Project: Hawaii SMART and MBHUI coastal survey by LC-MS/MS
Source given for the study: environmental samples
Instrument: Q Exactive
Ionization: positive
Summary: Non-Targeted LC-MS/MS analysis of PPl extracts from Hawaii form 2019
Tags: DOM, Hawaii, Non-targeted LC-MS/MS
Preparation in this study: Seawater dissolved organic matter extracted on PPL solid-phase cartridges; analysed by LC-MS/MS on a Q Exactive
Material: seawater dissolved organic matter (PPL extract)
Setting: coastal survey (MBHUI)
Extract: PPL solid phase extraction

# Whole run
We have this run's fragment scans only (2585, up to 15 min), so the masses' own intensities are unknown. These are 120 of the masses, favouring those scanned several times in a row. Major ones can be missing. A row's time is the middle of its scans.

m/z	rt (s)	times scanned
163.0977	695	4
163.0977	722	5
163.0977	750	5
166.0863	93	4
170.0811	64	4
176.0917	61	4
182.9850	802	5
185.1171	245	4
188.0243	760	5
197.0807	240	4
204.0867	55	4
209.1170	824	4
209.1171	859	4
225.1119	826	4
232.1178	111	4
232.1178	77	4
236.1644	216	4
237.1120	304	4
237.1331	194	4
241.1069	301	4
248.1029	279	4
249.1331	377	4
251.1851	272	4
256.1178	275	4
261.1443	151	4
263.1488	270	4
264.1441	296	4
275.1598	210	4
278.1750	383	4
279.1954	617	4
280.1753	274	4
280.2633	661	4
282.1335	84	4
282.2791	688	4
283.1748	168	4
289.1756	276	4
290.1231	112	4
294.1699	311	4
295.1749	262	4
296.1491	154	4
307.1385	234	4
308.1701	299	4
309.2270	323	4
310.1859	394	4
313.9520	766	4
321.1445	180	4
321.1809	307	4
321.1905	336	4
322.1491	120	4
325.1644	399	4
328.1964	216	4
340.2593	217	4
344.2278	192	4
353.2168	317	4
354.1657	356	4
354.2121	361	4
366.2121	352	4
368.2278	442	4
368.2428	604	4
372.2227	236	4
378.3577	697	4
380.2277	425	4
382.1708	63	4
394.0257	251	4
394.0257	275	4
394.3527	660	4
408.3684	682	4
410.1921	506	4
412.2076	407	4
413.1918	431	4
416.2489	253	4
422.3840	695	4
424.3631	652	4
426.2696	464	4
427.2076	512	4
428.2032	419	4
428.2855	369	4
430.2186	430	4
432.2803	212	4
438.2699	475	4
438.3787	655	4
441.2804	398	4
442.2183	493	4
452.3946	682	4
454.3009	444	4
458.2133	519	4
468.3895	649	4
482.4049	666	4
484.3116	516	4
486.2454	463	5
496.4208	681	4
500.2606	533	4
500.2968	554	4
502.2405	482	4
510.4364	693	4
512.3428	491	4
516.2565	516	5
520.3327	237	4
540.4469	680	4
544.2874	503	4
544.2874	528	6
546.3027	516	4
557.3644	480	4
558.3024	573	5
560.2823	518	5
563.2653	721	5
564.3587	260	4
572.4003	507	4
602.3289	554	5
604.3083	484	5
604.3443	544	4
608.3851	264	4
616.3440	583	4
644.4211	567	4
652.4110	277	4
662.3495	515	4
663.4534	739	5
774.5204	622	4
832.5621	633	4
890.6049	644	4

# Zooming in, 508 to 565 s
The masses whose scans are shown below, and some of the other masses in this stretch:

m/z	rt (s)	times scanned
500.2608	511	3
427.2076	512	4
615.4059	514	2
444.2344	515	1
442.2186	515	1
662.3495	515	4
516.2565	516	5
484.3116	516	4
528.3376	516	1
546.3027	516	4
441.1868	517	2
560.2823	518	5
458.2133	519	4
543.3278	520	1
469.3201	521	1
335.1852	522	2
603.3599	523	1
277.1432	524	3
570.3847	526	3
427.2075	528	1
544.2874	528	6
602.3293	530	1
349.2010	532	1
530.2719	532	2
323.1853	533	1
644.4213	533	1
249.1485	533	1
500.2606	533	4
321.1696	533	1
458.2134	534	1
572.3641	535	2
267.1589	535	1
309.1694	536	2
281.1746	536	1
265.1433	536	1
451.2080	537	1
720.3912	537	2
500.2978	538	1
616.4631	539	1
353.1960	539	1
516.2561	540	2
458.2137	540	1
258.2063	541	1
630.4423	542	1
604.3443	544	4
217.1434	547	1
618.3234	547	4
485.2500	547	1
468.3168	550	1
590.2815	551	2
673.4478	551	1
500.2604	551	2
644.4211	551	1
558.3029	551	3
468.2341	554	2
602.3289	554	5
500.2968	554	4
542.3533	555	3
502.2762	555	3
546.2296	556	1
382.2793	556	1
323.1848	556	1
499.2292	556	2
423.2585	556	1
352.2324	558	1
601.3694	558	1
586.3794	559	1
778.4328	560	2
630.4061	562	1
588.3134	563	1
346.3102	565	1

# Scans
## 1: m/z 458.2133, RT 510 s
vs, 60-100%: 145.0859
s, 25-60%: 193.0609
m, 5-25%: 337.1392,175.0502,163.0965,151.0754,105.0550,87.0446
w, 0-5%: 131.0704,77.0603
Fragments with one fitting formula: 145.0859 C7H13O3+, 105.0550 C4H9O3+, 87.0446 C4H7O2+.

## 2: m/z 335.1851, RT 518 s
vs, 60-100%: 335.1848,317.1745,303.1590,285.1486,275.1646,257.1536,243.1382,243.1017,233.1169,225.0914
Composition C19H27O5+; not identified further. Confidence 1.00.
Peak formulas, by exact mass:
  243.1382: C16H19O2+ loss of C3H8O3
  257.1536: C17H21O2+ loss of C2H6O3
  275.1646: C17H23O3+ loss of C2H4O2
  285.1486: C18H21O3+
  335.1848: C19H27O5+ (precursor)

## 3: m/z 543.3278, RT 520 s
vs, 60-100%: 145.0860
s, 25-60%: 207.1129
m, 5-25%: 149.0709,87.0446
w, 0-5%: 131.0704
Fragments with one fitting formula: 145.0860 C7H13O3+, 87.0446 C4H7O2+.

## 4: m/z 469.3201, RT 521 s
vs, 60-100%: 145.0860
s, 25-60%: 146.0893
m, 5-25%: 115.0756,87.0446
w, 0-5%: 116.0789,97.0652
Fragments with one fitting formula: 145.0860 C7H13O3+, 115.0756 C6H11O2+, 87.0446 C4H7O2+.

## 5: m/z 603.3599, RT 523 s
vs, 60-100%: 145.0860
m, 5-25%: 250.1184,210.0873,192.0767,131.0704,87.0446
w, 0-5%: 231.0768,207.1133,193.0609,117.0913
Fragments with one fitting formula: 145.0860 C7H13O3+, 131.0704 C6H11O3+, 87.0446 C4H7O2+.

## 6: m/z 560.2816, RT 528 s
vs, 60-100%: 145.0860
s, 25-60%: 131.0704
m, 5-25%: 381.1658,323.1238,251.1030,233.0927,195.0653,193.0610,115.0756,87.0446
Fragments with one fitting formula: 145.0860 C7H13O3+, 131.0704 C6H11O3+, 115.0756 C6H11O2+, 87.0446 C4H7O2+.

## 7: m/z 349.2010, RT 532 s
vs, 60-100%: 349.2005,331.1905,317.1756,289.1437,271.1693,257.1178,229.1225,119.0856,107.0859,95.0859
Likely formula C20H28O5 ([M+H]+, ion C20H29O5+). Confidence 0.81.
Peak formulas, by exact mass:
  95.0859: C7H11+
  107.0859: C8H11+
  119.0856: C9H11+
  229.1225: C15H17O2+
  271.1693: C18H23O2+ loss of C2H6O3
  289.1437: C17H21O4+ loss of C3H8O
  317.1756: C19H25O4+ loss of CH4O
  331.1905: C20H27O4+ loss of H2O
  349.2005: C20H29O5+ (precursor)

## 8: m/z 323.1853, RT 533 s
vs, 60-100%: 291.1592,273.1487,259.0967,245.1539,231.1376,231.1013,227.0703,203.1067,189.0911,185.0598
Composition C18H27O5+; not identified further. Confidence 1.00.
Peak formulas, by exact mass:
  189.0911: C12H13O2+
  203.1067: C13H15O2+
  245.1539: C16H21O2+ loss of C2H6O3
  273.1487: C17H21O3+
  291.1592: C17H23O4+ loss of CH4O

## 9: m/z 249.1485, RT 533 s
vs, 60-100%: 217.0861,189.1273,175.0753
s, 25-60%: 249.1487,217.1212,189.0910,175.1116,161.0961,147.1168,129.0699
Likely formula C15H20O3 ([M+H]+, ion C15H21O3+). Confidence 0.82.
Peak formulas, by exact mass:
  129.0699: C10H9+
  147.1168: C11H15+
  161.0961: C11H13O+ loss of C4H8O2
  175.0753: C11H11O2+ loss of C4H10O
  175.1116: C12H15O+ loss of C3H6O2
  189.0910: C12H13O2+ loss of C3H8O
  189.1273: C13H17O+ loss of C2H4O2
  249.1487: C15H21O3+ (precursor)

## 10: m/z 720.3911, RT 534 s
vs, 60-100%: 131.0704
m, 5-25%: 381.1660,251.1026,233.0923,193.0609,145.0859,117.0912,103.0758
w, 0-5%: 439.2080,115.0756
Fragments with one fitting formula: 131.0704 C6H11O3+, 117.0912 C6H13O2+, 103.0758 C5H11O2+.

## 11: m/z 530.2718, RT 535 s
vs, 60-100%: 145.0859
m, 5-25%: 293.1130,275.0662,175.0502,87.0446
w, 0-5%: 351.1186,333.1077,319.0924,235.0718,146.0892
Fragments with one fitting formula: 145.0859 C7H13O3+, 87.0446 C4H7O2+.

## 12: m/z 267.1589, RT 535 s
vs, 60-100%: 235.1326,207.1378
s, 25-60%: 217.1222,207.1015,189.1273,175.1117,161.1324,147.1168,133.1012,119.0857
Composition C15H23O4+; not identified further. Confidence 1.00.
Peak formulas, by exact mass:
  119.0857: C9H11+
  133.1012: C10H13+
  147.1168: C11H15+
  161.1324: C12H17+
  175.1117: C12H15O+ loss of C3H8O3
  189.1273: C13H17O+ loss of C2H6O3
  207.1015: C12H15O3+ loss of C3H8O
  207.1378: C13H19O2+ loss of C2H4O2
  217.1222: C14H17O2+
  235.1326: C14H19O3+ loss of CH4O

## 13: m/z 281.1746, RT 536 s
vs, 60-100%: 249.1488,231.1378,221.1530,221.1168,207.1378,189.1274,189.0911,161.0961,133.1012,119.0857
Composition C16H25O4+; not identified further. Confidence 0.98.
Peak formulas, by exact mass:
  119.0857: C9H11+
  133.1012: C10H13+
  161.0961: C11H13O+
  189.1274: C13H17O+ loss of C3H8O3
  207.1378: C13H19O2+ loss of C3H6O2
  231.1378: C15H19O2+
  249.1488: C15H21O3+ loss of CH4O

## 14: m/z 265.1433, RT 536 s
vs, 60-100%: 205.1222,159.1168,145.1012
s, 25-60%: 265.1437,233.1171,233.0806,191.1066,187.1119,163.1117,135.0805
Composition C15H21O4+; not identified further. Confidence 1.00.
Peak formulas, by exact mass:
  135.0805: C9H11O+
  145.1012: C11H13+
  159.1168: C12H15+
  163.1117: C11H15O+
  187.1119: C13H15O+ loss of C2H6O3
  191.1066: C12H15O2+ loss of C3H6O2
  205.1222: C13H17O2+ loss of C2H4O2
  233.1171: C14H17O3+ loss of CH4O
  265.1437: C15H21O4+ (precursor)

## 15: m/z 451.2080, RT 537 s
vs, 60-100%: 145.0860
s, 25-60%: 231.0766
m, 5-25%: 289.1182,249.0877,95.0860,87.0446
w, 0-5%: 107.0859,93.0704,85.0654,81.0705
Fragments with one fitting formula: 145.0860 C7H13O3+, 95.0860 C7H11+, 87.0446 C4H7O2+. Formula candidates: C22H31N2O8+ 0.09.

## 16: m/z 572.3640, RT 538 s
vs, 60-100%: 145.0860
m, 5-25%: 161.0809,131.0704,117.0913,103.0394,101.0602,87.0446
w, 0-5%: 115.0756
Likely formula C26H50O12 ([M+NH4]+, ion C26H54NO12+). Confidence 0.95.
Peak formulas, by exact mass:
  87.0446: C4H7O2+
  101.0602: C5H9O2+
  103.0394: C4H7O3+
  115.0756: C6H11O2+
  117.0913: C6H13O2+
  131.0704: C6H11O3+
  145.0860: C7H13O3+
  161.0809: C7H13O4+
Ranked candidates for C26H50O12 [M+NH4]+:
  C=CCOCCOCCOCCOCCOCCOCCOCCOCCOCCOCCC(=O)OCC 11%
  CCOC(=O)CCOCCOCCOCCOCCOCCOCCOCCOCCC(=O)OC(C)(C)C 5%
  none of these 84%

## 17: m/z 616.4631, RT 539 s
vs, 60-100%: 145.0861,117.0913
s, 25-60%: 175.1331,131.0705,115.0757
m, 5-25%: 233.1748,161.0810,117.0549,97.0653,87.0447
Tentatively PPG (10), CC(O)COC(C)COC(C)COC(C)COC(C)COC(C)COC(C)COC(C)COC(C)COC(C)CO (C30H62O11, [M+NH4]+). Confidence 0.53.
Peak formulas, by exact mass:
  87.0447: C4H7O2+
  97.0653: C6H9O+
  115.0757: C6H11O2+
  117.0549: C5H9O3+
  117.0913: C6H13O2+
  131.0705: C6H11O3+
  145.0861: C7H13O3+
  161.0810: C7H13O4+
  175.1331: C9H19O3+
  233.1748: C12H25O4+
Ranked candidates for C30H62O11 [M+NH4]+:
  PPG (10), CC(O)COC(C)COC(C)COC(C)COC(C)COC(C)COC(C)COC(C)COC(C)COC(C)CO 53%
  none of these 47%

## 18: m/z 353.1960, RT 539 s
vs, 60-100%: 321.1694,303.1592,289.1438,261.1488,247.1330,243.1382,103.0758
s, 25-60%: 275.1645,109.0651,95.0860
Ion formula probably C19H29O6+. Confidence 0.75.
Peak formulas, by exact mass:
  95.0860: C7H11+
  103.0758: C5H11O2+
  109.0651: C7H9O+
  243.1382: C16H19O2+
  247.1330: C15H19O3+
  261.1488: C16H21O3+ loss of C3H8O3
  275.1645: C17H23O3+ loss of C2H6O3
  289.1438: C17H21O4+
  303.1592: C18H23O4+

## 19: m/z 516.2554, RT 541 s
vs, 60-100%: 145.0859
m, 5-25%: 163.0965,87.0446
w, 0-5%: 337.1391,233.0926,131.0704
Fragments with one fitting formula: 145.0859 C7H13O3+, 87.0446 C4H7O2+. Formula candidates: C23H38N3O10+ 0.15.

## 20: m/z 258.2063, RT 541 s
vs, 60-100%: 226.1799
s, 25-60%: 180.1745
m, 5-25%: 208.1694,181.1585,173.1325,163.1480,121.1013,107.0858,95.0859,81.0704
Likely formula C14H27NO3 ([M+H]+, ion C14H28NO3+). Confidence 0.99. Likely class: Fatty Acyls.
Peak formulas, by exact mass:
  81.0704: C6H9+
  95.0859: C7H11+
  107.0858: C8H11+
  121.1013: C9H13+
  163.1480: C12H19+
  173.1325: C13H17+
  180.1745: C12H22N+ loss of C2H6O3
  181.1585: C12H21O+ loss of C2H7NO2
  208.1694: C13H22NO+
  226.1799: C13H24NO2+ loss of CH4O
Ranked candidates for C14H27NO3 [M+H]+:
  COC(=O)CCCCCCCCCCCC(N)=O (in silico) 9%
  14-amino-14-oxotetradecanoic acid, NC(=O)CCCCCCCCCCCCC(=O)O (in silico) 3%
  none of these 88%

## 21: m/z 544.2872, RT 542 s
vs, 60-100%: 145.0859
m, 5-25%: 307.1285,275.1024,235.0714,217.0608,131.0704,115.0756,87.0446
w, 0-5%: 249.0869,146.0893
Fragments with one fitting formula: 145.0859 C7H13O3+, 131.0704 C6H11O3+, 115.0756 C6H11O2+, 87.0446 C4H7O2+.

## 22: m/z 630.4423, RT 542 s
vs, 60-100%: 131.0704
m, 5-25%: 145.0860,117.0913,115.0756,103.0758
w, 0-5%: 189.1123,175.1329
Likely formula C30H60O12 ([M+NH4]+, ion C30H64NO12+). Confidence 0.90.
Peak formulas, by exact mass:
  103.0758: C5H11O2+
  115.0756: C6H11O2+
  117.0913: C6H13O2+
  131.0704: C6H11O3+
  145.0860: C7H13O3+
  175.1329: C9H19O3+
  189.1123: C9H17O4+

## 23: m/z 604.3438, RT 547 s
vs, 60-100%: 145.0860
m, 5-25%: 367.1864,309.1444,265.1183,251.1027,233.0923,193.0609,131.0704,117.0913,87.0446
Fragments with one fitting formula: 145.0860 C7H13O3+, 131.0704 C6H11O3+, 117.0913 C6H13O2+, 87.0446 C4H7O2+.

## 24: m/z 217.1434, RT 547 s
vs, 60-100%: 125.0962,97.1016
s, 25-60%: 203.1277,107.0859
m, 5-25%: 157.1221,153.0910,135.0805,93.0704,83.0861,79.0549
[M+H]+ of C11H20O4, probably Dimethyl azelate, COC(=O)CCCCCCCC(=O)OC. Confidence 0.70.
Peak formulas, by exact mass:
  79.0549: C6H7+
  83.0861: C6H11+
  93.0704: C7H9+
  97.1016: C7H13+
  107.0859: C8H11+
  125.0962: C8H13O+ loss of C3H8O3
  135.0805: C9H11O+
  153.0910: C9H13O2+
  157.1221: C9H17O2+ (piece *CCCCCCCC(=O)OC)
  203.1277: C10H19O4+ loss of CH2
Ranked candidates for C11H20O4 [M+H]+:
  Dimethyl azelate, COC(=O)CCCCCCCC(=O)OC 70%
  10-Methoxy-10-oxodecanoic acid, COC(=O)CCCCCCCCC(=O)O 4%
  none of these 26%

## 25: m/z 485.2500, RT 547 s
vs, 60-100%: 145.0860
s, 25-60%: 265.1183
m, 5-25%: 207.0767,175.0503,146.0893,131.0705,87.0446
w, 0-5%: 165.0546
Fragments with one fitting formula: 145.0860 C7H13O3+, 131.0705 C6H11O3+, 87.0446 C4H7O2+.

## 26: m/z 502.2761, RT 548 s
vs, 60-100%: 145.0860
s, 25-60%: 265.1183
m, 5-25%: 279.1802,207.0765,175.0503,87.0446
Fragments with one fitting formula: 145.0860 C7H13O3+, 87.0446 C4H7O2+.

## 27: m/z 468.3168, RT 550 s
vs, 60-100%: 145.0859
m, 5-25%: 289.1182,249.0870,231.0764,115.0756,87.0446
Fragments with one fitting formula: 145.0859 C7H13O3+, 115.0756 C6H11O2+, 87.0446 C4H7O2+. Formula candidates: C22H46NO9+ 0.39.

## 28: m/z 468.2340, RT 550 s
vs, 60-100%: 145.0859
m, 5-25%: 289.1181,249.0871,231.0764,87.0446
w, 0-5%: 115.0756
Fragments with one fitting formula: 145.0859 C7H13O3+, 87.0446 C4H7O2+.

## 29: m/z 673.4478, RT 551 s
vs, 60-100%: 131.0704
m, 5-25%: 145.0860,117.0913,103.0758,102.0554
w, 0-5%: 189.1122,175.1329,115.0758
Fragments with one fitting formula: 145.0860 C7H13O3+, 131.0704 C6H11O3+, 117.0913 C6H13O2+, 103.0758 C5H11O2+, 102.0554 C4H8NO2+. Formula candidates: C31H65N2O13+ 0.22.

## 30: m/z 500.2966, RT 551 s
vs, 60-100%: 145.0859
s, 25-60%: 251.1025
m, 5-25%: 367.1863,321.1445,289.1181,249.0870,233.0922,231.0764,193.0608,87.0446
Fragments with one fitting formula: 145.0859 C7H13O3+, 87.0446 C4H7O2+.

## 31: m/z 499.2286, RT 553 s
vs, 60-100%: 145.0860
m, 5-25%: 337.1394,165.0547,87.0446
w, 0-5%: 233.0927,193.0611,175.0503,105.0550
Fragments with one fitting formula: 145.0860 C7H13O3+, 87.0446 C4H7O2+.

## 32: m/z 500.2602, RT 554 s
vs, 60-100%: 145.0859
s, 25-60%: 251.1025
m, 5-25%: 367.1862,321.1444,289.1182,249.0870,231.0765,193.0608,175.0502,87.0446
Fragments with one fitting formula: 145.0859 C7H13O3+, 87.0446 C4H7O2+.

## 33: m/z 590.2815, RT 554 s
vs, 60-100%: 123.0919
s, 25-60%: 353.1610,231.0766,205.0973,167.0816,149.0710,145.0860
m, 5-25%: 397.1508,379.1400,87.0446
Fragments with one fitting formula: 167.0816 C8H11N2O2+, 149.0710 C8H9N2O+, 145.0860 C7H13O3+, 123.0919 C7H11N2+, 87.0446 C4H7O2+. Formula candidates: C28H40N5O9+ 0.16.

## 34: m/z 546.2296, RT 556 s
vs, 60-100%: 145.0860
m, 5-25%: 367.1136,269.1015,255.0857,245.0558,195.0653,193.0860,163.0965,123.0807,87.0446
Fragments with one fitting formula: 145.0860 C7H13O3+, 123.0807 C8H11O+, 87.0446 C4H7O2+.

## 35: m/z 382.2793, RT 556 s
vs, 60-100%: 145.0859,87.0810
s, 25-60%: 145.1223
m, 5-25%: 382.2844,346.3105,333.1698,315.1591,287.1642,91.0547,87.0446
Formula candidates: C18H40NO7+ 0.67. The first would be C18H36O7 as [M+NH4]+. Under C18H40NO7+: fragments: 145.1223 C8H17O2+, 145.0859 C7H13O3+, 91.0547 C7H7+, 87.0810 C5H11O+, 87.0446 C4H7O2+.

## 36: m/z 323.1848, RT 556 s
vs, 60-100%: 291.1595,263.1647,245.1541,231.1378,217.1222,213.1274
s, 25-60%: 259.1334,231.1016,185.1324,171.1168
Composition C18H27O5+; not identified further. Confidence 1.00.
Peak formulas, by exact mass:
  171.1168: C13H15+
  185.1324: C14H17+
  213.1274: C15H17O+
  217.1222: C14H17O2+
  231.1378: C15H19O2+ loss of C3H8O3
  245.1541: C16H21O2+ loss of C2H6O3
  259.1334: C16H19O3+
  263.1647: C16H23O3+ loss of C2H4O2
  291.1595: C17H23O4+ loss of CH4O

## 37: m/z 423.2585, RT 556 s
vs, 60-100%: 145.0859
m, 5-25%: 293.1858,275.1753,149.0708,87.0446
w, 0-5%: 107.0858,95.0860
Formula candidates: C20H39O9+ 0.56. The first would be C20H38O9 as [M+H]+. Under C20H39O9+: peaks explained: 145.0859 C7H13O3+, 87.0446 C4H7O2+.

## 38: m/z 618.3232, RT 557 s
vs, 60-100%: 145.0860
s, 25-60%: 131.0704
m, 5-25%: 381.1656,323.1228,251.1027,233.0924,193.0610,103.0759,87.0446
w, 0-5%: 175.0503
Fragments with one fitting formula: 145.0860 C7H13O3+, 131.0704 C6H11O3+, 103.0759 C5H11O2+, 87.0446 C4H7O2+.

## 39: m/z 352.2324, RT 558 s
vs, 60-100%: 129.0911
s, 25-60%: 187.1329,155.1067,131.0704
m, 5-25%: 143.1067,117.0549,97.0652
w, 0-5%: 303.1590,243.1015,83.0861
Formula candidates: C16H34NO7+ 0.58. The first would be C16H30O7 as [M+NH4]+. Under C16H34NO7+: assigned ions: 187.1329 C10H19O3+, 155.1067 C9H15O2+, 143.1067 C8H15O2+, 131.0704 C6H11O3+, 129.0911 C7H13O2+, 117.0549 C5H9O3+, 97.0652 C6H9O+.

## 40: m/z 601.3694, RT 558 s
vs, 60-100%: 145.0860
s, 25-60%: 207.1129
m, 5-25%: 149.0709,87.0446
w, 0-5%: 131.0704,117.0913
Formula candidates: C30H53N2O10+ 0.56. Under C30H53N2O10+: fragment formulas: 207.1129 C11H15N2O2+, 149.0709 C8H9N2O+, 145.0860 C7H13O3+, 87.0446 C4H7O2+.

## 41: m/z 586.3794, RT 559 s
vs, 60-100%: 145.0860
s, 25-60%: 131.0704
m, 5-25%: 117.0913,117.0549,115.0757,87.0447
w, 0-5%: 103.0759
Likely formula C27H52O12 ([M+NH4]+, ion C27H56NO12+). Confidence 0.93.
Peak formulas, by exact mass:
  87.0447: C4H7O2+
  115.0757: C6H11O2+
  117.0549: C5H9O3+
  117.0913: C6H13O2+
  131.0704: C6H11O3+
  145.0860: C7H13O3+

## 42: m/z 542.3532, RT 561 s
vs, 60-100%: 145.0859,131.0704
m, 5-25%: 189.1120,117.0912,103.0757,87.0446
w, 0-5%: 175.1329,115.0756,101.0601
Likely formula C25H48O11 ([M+NH4]+, ion C25H52NO11+). Confidence 0.95.
Peak formulas, by exact mass:
  87.0446: C4H7O2+
  103.0757: C5H11O2+
  117.0912: C6H13O2+
  131.0704: C6H11O3+
  145.0859: C7H13O3+
  189.1120: C9H17O4+

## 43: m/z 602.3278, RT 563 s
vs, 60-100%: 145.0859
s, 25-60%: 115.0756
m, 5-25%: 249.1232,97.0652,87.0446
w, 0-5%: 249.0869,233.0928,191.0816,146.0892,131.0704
Fragments with one fitting formula: 145.0859 C7H13O3+, 115.0756 C6H11O2+, 97.0652 C6H9O+, 87.0446 C4H7O2+.

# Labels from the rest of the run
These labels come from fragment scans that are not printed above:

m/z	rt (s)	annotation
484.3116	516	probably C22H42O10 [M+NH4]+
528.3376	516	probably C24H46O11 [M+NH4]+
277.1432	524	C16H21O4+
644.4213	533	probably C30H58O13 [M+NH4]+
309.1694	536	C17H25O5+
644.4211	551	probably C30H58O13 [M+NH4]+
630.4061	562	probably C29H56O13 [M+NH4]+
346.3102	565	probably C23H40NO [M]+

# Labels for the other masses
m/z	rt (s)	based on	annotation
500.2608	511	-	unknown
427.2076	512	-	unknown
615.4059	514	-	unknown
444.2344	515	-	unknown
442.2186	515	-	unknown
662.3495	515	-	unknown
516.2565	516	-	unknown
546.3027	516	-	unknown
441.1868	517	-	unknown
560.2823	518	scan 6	unknown
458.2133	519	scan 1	unknown
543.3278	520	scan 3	unknown
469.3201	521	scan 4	unknown
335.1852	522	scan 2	C19H27O5+
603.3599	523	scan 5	unknown
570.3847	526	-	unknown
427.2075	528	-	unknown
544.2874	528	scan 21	unknown
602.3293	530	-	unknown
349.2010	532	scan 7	probably C20H28O5 [M+H]+
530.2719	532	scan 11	unknown
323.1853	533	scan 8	C18H27O5+
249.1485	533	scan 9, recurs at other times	probably C15H20O3 [M+H]+ (perhaps background, or a peak's tail)
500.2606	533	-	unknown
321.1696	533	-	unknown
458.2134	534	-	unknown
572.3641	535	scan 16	probably C26H50O12 [M+NH4]+
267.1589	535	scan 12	C15H23O4+
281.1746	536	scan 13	C16H25O4+
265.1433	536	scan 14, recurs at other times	C15H21O4+ (perhaps background, or a peak's tail)
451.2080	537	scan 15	unknown
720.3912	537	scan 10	unknown
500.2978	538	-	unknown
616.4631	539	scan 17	tentatively PPG (10), C30H62O11 [M+NH4]+, usually a lab contaminant
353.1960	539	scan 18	tentatively C19H29O6+
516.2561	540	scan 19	unknown
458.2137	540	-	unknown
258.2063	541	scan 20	probably C14H27NO3 [M+H]+
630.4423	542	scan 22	probably C30H60O12 [M+NH4]+
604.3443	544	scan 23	unknown
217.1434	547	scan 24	likely Dimethyl azelate, C11H20O4 [M+H]+
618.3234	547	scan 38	unknown
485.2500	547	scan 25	unknown
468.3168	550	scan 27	unknown
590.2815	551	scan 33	unknown
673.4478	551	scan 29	unknown
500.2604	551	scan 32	unknown
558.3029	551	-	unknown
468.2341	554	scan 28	unknown
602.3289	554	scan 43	unknown
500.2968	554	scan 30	unknown
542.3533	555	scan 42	probably C25H48O11 [M+NH4]+
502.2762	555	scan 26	unknown
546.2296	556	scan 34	unknown
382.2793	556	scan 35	unknown
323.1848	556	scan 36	C18H27O5+
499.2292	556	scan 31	unknown
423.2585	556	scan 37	unknown
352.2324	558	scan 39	unknown
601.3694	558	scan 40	unknown
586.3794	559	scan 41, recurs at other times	probably C27H52O12 [M+NH4]+ (perhaps background, or a peak's tail)
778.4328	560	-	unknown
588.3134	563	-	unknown